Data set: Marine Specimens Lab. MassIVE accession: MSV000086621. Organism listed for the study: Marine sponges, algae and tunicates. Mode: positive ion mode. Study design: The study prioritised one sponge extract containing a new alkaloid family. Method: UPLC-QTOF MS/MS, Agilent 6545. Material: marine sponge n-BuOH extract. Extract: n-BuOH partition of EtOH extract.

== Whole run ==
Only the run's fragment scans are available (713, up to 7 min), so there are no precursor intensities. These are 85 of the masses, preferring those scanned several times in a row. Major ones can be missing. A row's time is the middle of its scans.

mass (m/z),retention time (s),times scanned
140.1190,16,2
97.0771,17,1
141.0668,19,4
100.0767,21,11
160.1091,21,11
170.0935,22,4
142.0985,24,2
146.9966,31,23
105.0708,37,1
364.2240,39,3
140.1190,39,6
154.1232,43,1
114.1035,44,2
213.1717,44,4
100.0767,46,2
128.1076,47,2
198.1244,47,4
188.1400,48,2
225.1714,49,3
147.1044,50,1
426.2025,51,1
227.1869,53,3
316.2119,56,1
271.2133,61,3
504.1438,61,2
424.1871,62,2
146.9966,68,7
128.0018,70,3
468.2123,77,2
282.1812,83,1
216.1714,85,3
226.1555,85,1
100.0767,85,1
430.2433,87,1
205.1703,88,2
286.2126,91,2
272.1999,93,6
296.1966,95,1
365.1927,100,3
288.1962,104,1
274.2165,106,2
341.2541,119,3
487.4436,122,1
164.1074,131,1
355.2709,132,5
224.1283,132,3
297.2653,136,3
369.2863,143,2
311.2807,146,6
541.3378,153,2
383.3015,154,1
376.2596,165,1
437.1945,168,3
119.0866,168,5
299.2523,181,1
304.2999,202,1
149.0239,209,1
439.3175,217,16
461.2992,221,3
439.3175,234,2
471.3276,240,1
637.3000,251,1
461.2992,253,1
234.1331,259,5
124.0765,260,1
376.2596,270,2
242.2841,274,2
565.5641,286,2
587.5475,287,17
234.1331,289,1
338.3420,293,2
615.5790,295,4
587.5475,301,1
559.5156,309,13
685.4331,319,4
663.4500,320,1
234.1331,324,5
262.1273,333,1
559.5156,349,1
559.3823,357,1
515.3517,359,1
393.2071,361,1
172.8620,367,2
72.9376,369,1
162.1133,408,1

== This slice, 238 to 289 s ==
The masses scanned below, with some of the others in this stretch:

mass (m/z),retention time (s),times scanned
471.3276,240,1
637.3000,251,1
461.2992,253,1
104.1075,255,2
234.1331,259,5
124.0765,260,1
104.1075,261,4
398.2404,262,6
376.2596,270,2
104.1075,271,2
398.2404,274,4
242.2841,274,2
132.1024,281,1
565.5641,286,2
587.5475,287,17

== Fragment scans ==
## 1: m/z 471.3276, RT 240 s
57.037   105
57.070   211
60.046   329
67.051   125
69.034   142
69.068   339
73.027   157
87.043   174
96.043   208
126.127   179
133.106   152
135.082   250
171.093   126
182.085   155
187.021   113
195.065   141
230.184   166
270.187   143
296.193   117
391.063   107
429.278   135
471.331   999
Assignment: Small ions: 126.127 C8H16N+, 87.043 C4H7O2+, 69.068 C5H9+, 60.046 C2H6NO+, 57.070 C4H9+. No formula scored well. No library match.

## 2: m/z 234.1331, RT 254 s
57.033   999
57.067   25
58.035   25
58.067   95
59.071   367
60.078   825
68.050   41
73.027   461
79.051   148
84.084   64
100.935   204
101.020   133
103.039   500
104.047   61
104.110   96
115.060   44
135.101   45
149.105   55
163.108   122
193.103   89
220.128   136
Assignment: Best ion formula, uncertain: C10H20NO5+. This scan alone may not settle the call.
Assigned peaks: m/z 135.101 C6H15O3+; m/z 103.039 C4H7O3+; m/z 73.027 C3H5O2+; m/z 68.050 C4H6N+; m/z 57.033 C3H5O+

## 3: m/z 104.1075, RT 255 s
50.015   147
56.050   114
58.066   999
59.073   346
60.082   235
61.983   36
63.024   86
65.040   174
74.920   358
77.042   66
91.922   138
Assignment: Likely Choline, C[N+](C)(C)CCO (C5H14NO, [M]+). This scan alone may not settle the call.
Assigned peaks: m/z 60.082 C3H10N+ protonated trimethylamine; m/z 58.066 C3H8N+ dimethyliminium; m/z 56.050 C3H6N+
Possible structures for C5H14NO [M]+ (probability): 0.77 Choline, C[N+](C)(C)CCO; 0.23 something else

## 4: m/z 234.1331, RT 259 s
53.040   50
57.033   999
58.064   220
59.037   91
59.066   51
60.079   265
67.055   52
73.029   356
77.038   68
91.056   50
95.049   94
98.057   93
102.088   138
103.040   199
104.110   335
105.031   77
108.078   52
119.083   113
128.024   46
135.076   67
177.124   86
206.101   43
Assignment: Composition C10H20NO5+; not identified further.
Assigned peaks: m/z 206.101 C8H16NO5+; m/z 103.040 C4H7O3+; m/z 95.049 C6H7O+; m/z 91.056 C7H7+; m/z 77.038 C6H5+; m/z 73.029 C3H5O2+; m/z 67.055 C5H7+; m/z 60.079 C3H10N+; m/z 58.064 C3H8N+; m/z 57.033 C3H5O+; m/z 53.040 C4H5+
Possible structures (probability): 0.09 C[N+](C)(C)CCOC(=O)C(O)CCC(=O)O as [M]+ (in silico); 0.06 Hydroxypropionylcarnitine, C[N+](C)(C)CC(CC(=O)[O-])OC(=O)CCO as [M+H]+; 0.85 something else

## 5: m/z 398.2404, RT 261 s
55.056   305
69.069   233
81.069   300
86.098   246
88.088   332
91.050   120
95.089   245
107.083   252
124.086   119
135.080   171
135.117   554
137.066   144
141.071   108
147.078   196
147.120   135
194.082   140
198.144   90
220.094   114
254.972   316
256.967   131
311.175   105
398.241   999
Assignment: Small ions: 86.098 C5H12N+, 69.069 C5H9+. No formula scored well. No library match.

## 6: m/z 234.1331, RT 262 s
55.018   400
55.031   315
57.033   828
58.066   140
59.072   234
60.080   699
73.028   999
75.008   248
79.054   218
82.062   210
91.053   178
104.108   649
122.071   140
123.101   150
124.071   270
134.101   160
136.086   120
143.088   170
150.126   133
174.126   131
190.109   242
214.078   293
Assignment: Best ion formula, uncertain: C10H20NO5+.
Assigned peaks: m/z 104.108 C5H14NO+; m/z 91.053 C7H7+; m/z 79.054 C6H7+; m/z 75.008 C2H3O3+; m/z 73.028 C3H5O2+; m/z 60.080 C3H10N+; m/z 58.066 C3H8N+; m/z 57.033 C3H5O+; m/z 55.018 C3H3O+

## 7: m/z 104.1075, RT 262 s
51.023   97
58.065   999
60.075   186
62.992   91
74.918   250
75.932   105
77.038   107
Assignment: Composition C5H14NO+; not identified further. This scan alone may not settle the call.
Assigned peaks: m/z 58.065 C3H8N+

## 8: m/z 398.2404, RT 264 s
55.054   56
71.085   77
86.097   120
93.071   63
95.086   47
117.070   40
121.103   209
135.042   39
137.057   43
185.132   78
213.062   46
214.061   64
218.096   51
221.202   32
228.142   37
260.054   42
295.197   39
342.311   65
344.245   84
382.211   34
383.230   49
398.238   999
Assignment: Small ions: 95.086 C7H11+, 93.071 C7H9+, 86.097 C5H12N+, 71.085 C5H11+, 55.054 C4H7+. No formula scored well. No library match.

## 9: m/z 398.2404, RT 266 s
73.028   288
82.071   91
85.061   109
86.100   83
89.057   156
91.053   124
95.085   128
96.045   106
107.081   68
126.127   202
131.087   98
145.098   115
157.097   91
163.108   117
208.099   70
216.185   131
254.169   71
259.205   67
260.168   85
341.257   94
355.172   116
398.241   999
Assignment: Small ions: 126.127 C8H16N+, 96.045 C5H6NO+, 95.085 C7H11+, 73.028 C3H5O2+. No formula scored well. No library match.

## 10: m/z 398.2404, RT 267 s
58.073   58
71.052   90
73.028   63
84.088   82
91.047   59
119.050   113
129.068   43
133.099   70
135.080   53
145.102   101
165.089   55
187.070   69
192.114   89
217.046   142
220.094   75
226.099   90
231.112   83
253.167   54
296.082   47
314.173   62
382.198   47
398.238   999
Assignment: Small ions: 145.102 C11H13+, 73.028 C3H5O2+. No formula scored well. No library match.

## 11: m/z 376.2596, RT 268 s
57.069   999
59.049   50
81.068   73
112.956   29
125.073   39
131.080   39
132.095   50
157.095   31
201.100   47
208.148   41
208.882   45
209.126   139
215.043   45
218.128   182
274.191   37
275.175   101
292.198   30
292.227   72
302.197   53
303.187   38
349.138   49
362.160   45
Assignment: Ion C21H34N3O3+, likely [M+H]+ of C21H33N3O3; structure open. This scan alone may not settle the call.
Assigned peaks: m/z 292.227 C18H30NO2+; m/z 275.175 C16H23N2O2+; m/z 218.128 C12H16N3O+; m/z 59.049 C3H7O+; m/z 57.069 C4H9+
Possible structures for C21H33N3O3 [M+H]+ (probability): 0.19 CC(C)(C)C(=O)Nc1cc(NC(=O)C(C)(C)C)cc(NC(=O)C(C)(C)C)c1; 0.81 something else

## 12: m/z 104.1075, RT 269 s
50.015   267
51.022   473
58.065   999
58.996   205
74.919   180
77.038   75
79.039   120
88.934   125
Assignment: Composition C5H14NO+; not identified further.

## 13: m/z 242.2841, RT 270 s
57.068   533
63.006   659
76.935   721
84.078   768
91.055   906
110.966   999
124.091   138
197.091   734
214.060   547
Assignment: Best ion formula, uncertain: C16H36N+. Some main peaks are unassigned, so the spectrum may be mixed.

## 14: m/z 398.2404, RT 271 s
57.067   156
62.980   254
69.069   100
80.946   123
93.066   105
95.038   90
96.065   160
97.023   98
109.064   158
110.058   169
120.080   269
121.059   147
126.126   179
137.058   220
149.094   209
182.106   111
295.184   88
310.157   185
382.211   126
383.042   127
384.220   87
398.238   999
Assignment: Best ion formula, uncertain: C21H33N3NaO3+. This ion alone may not settle the call.
Assigned peaks: m/z 398.238 C21H33N3NaO3+ (precursor); m/z 382.211 C20H29N3NaO3+; m/z 149.094 C8H14NaO+; m/z 137.058 C6H10NaO2+; m/z 126.126 C8H16N+; m/z 120.080 C8H10N+; m/z 110.058 C4H9NNaO+; m/z 109.064 C7H9O+; m/z 69.069 C5H9+

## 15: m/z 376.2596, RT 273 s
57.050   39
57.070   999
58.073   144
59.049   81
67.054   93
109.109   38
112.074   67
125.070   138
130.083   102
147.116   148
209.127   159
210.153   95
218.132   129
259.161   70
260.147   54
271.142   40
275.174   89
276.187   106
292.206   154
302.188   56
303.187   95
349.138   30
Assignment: Ion C21H34N3O3+, likely [M+H]+ of C21H33N3O3; structure open. This scan alone may not settle the call.
Assigned peaks: m/z 302.188 C17H24N3O2+; m/z 275.174 C16H23N2O2+; m/z 209.127 C11H17N2O2+; m/z 147.116 C11H15+; m/z 125.070 C6H9N2O+; m/z 112.074 C6H10NO+; m/z 67.054 C5H7+; m/z 59.049 C3H7O+; m/z 57.070 C4H9+
Possible structures for C21H33N3O3 [M+H]+ (probability): 0.19 CC(C)(C)C(=O)Nc1cc(NC(=O)C(C)(C)C)cc(NC(=O)C(C)(C)C)c1; 0.81 something else

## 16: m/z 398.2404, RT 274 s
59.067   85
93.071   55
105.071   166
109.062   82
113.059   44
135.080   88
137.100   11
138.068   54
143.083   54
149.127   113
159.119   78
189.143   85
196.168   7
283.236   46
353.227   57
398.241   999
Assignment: Ion C21H33N3NaO3+, likely [M+Na]+ of C21H33N3O3; structure open. This ion alone may not settle the call.
Assigned peaks: m/z 398.241 C21H33N3NaO3+ (precursor); m/z 283.236 C16H31N2O2+; m/z 149.127 C6H17N2O2+; m/z 135.080 C9H11O+; m/z 113.059 C6H9O2+; m/z 105.071 C8H9+; m/z 93.071 C7H9+

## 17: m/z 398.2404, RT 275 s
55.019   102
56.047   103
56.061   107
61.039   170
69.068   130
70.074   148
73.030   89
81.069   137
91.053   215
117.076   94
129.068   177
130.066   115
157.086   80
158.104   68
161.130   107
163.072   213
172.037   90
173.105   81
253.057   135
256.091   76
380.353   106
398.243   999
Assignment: Ion C21H33N3NaO3+, likely [M+Na]+ of C21H33N3O3; structure open. This ion alone may not settle the call.
Assigned peaks: m/z 398.243 C21H33N3NaO3+ (precursor); m/z 173.105 C9H14N2Na+; m/z 172.037 C8H7NNaO2+; m/z 163.072 C8H12NaO2+; m/z 157.086 C8H13O3+; m/z 130.066 C9H8N+; m/z 73.030 C3H5O2+; m/z 55.019 C3H3O+

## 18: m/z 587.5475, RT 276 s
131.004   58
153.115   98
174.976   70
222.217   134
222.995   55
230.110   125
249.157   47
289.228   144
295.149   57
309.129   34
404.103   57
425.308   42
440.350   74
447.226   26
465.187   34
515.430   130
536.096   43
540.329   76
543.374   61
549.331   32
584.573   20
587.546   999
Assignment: Composition C36H72N2NaO2+; not identified further. This ion alone may not settle the call.

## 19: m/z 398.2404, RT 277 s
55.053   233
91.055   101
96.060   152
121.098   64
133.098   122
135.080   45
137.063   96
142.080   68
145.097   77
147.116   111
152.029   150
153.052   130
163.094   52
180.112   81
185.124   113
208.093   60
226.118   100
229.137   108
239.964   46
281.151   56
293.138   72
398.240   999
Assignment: Ion C21H33N3NaO3+, likely [M+Na]+ of C21H33N3O3; structure open. This ion alone may not settle the call.
Assigned peaks: m/z 398.240 C21H33N3NaO3+ (precursor); m/z 208.093 C9H15NNaO3+; m/z 153.052 C6H10NaO3+; m/z 145.097 C6H13N2O2+; m/z 135.080 C9H11O+; m/z 91.055 C7H7+; m/z 55.053 C4H7+

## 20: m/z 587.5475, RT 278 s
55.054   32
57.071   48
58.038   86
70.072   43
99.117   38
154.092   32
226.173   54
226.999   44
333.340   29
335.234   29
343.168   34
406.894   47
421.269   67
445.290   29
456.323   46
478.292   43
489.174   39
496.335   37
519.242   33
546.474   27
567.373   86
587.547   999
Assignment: Composition C36H72N2NaO2+; not identified further. This ion alone may not settle the call.

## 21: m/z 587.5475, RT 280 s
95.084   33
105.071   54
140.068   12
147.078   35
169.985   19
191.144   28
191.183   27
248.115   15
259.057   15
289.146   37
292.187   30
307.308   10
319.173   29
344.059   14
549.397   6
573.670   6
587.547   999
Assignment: Composition C36H72N2NaO2+; not identified further. This ion alone may not settle the call.

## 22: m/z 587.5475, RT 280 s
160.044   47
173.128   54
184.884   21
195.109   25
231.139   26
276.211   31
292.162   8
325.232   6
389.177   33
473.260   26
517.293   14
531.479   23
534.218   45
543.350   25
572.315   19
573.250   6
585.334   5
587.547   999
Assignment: Composition C36H72N2NaO2+; not identified further. This ion alone may not settle the call.

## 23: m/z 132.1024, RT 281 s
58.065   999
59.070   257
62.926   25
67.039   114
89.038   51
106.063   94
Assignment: Composition C6H14NO2+; not identified further. This scan alone may not settle the call.
Assigned peaks: m/z 58.065 C3H8N+
Possible structures (probability): 0.26 Alanine betaine, CC(C(=O)[O-])[N+](C)(C)C as [M+H]+; 0.05 (2-methoxy-2-oxoethyl)-trimethylazanium, COC(=O)C[N+](C)(C)C as [M]+; 0.04 Beta-alanine betaine, C[N+](C)(C)CCC(=O)[O-] as [M+H]+; 0.03 (3-hydroxy-2-oxopropyl)-trimethylazanium, C[N+](C)(C)CC(=O)CO as [M]+; 0.62 something else

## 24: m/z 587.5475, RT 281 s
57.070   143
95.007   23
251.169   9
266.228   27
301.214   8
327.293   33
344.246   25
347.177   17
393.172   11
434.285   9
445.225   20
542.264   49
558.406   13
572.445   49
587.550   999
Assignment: Composition C36H72N2NaO2+; not identified further. This ion alone may not settle the call.

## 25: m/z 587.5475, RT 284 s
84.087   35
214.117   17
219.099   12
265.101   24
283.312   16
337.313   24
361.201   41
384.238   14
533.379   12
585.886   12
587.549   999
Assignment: Composition C36H72N2NaO2+; not identified further. This ion alone may not settle the call.

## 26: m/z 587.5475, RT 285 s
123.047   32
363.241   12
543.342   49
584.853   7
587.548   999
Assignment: Composition C36H72N2NaO2+; not identified further. This ion alone may not settle the call.

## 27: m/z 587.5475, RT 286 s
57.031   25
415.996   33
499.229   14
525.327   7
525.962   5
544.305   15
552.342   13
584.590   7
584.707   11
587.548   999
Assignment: Composition C36H72N2NaO2+; not identified further. This ion alone may not settle the call.

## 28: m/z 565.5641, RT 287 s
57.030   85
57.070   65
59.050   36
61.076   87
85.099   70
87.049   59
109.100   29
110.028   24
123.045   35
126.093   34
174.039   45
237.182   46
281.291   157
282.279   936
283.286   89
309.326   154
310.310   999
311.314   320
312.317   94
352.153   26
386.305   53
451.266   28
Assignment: Likely N-[2-(hexadecanoylamino)ethyl]octadecanamide, CCCCCCCCCCCCCCCCCC(=O)NCCNC(=O)CCCCCCCCCCCCCCC or a close isomer (C36H72N2O2, [M+H]+). Class: Fatty Acyls.
Assigned peaks: m/z 310.310 C20H40NO+; m/z 309.326 C20H41N2+; m/z 282.279 C18H36NO+; m/z 61.076 C2H9N2+; m/z 57.070 C4H9+

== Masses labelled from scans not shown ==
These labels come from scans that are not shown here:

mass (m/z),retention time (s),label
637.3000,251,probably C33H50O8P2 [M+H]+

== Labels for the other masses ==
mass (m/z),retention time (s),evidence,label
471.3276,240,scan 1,not assigned
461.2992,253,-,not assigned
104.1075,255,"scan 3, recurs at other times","likely Choline, C5H14NO [M]+ (perhaps background, or a peak's tail)"
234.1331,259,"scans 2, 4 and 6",tentatively C10H20NO5+
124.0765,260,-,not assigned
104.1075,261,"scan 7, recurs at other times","probably C5H14NO+ (perhaps background, or a peak's tail)"
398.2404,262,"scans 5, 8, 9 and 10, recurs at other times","not assigned (perhaps background, or a peak's tail)"
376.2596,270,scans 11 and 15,probably C21H33N3O3 [M+H]+
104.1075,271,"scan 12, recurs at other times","probably C5H14NO+ (perhaps background, or a peak's tail)"
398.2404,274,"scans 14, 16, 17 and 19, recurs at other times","probably C21H33N3O3 [M+Na]+ (perhaps background, or a peak's tail)"
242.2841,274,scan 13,tentatively C16H36N+ (the spectrum may be mixed)
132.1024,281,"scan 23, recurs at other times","probably C6H14NO2+ (perhaps background, or a peak's tail)"
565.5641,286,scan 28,"likely N-[2-(hexadecanoylamino)ethyl]octadecanamide or an isomer, C36H72N2O2 [M+H]+, usually a lab contaminant"
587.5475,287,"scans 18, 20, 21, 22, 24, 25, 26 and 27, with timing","probably [M+Na]+ of the molecule that gives 565.5641 (likely N-[2-(hexadecanoylamino)ethyl]octadecanamide or an isomer), usually a lab contaminant"

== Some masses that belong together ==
- At 286 s, 2 masses probably come from one molecule, likely N-[2-(hexadecanoylamino)ethyl]octadecanamide or an isomer (C36H72N2O2), usually a lab contaminant: 565.5641 [M+H]+ and 587.5475 [M+Na]+.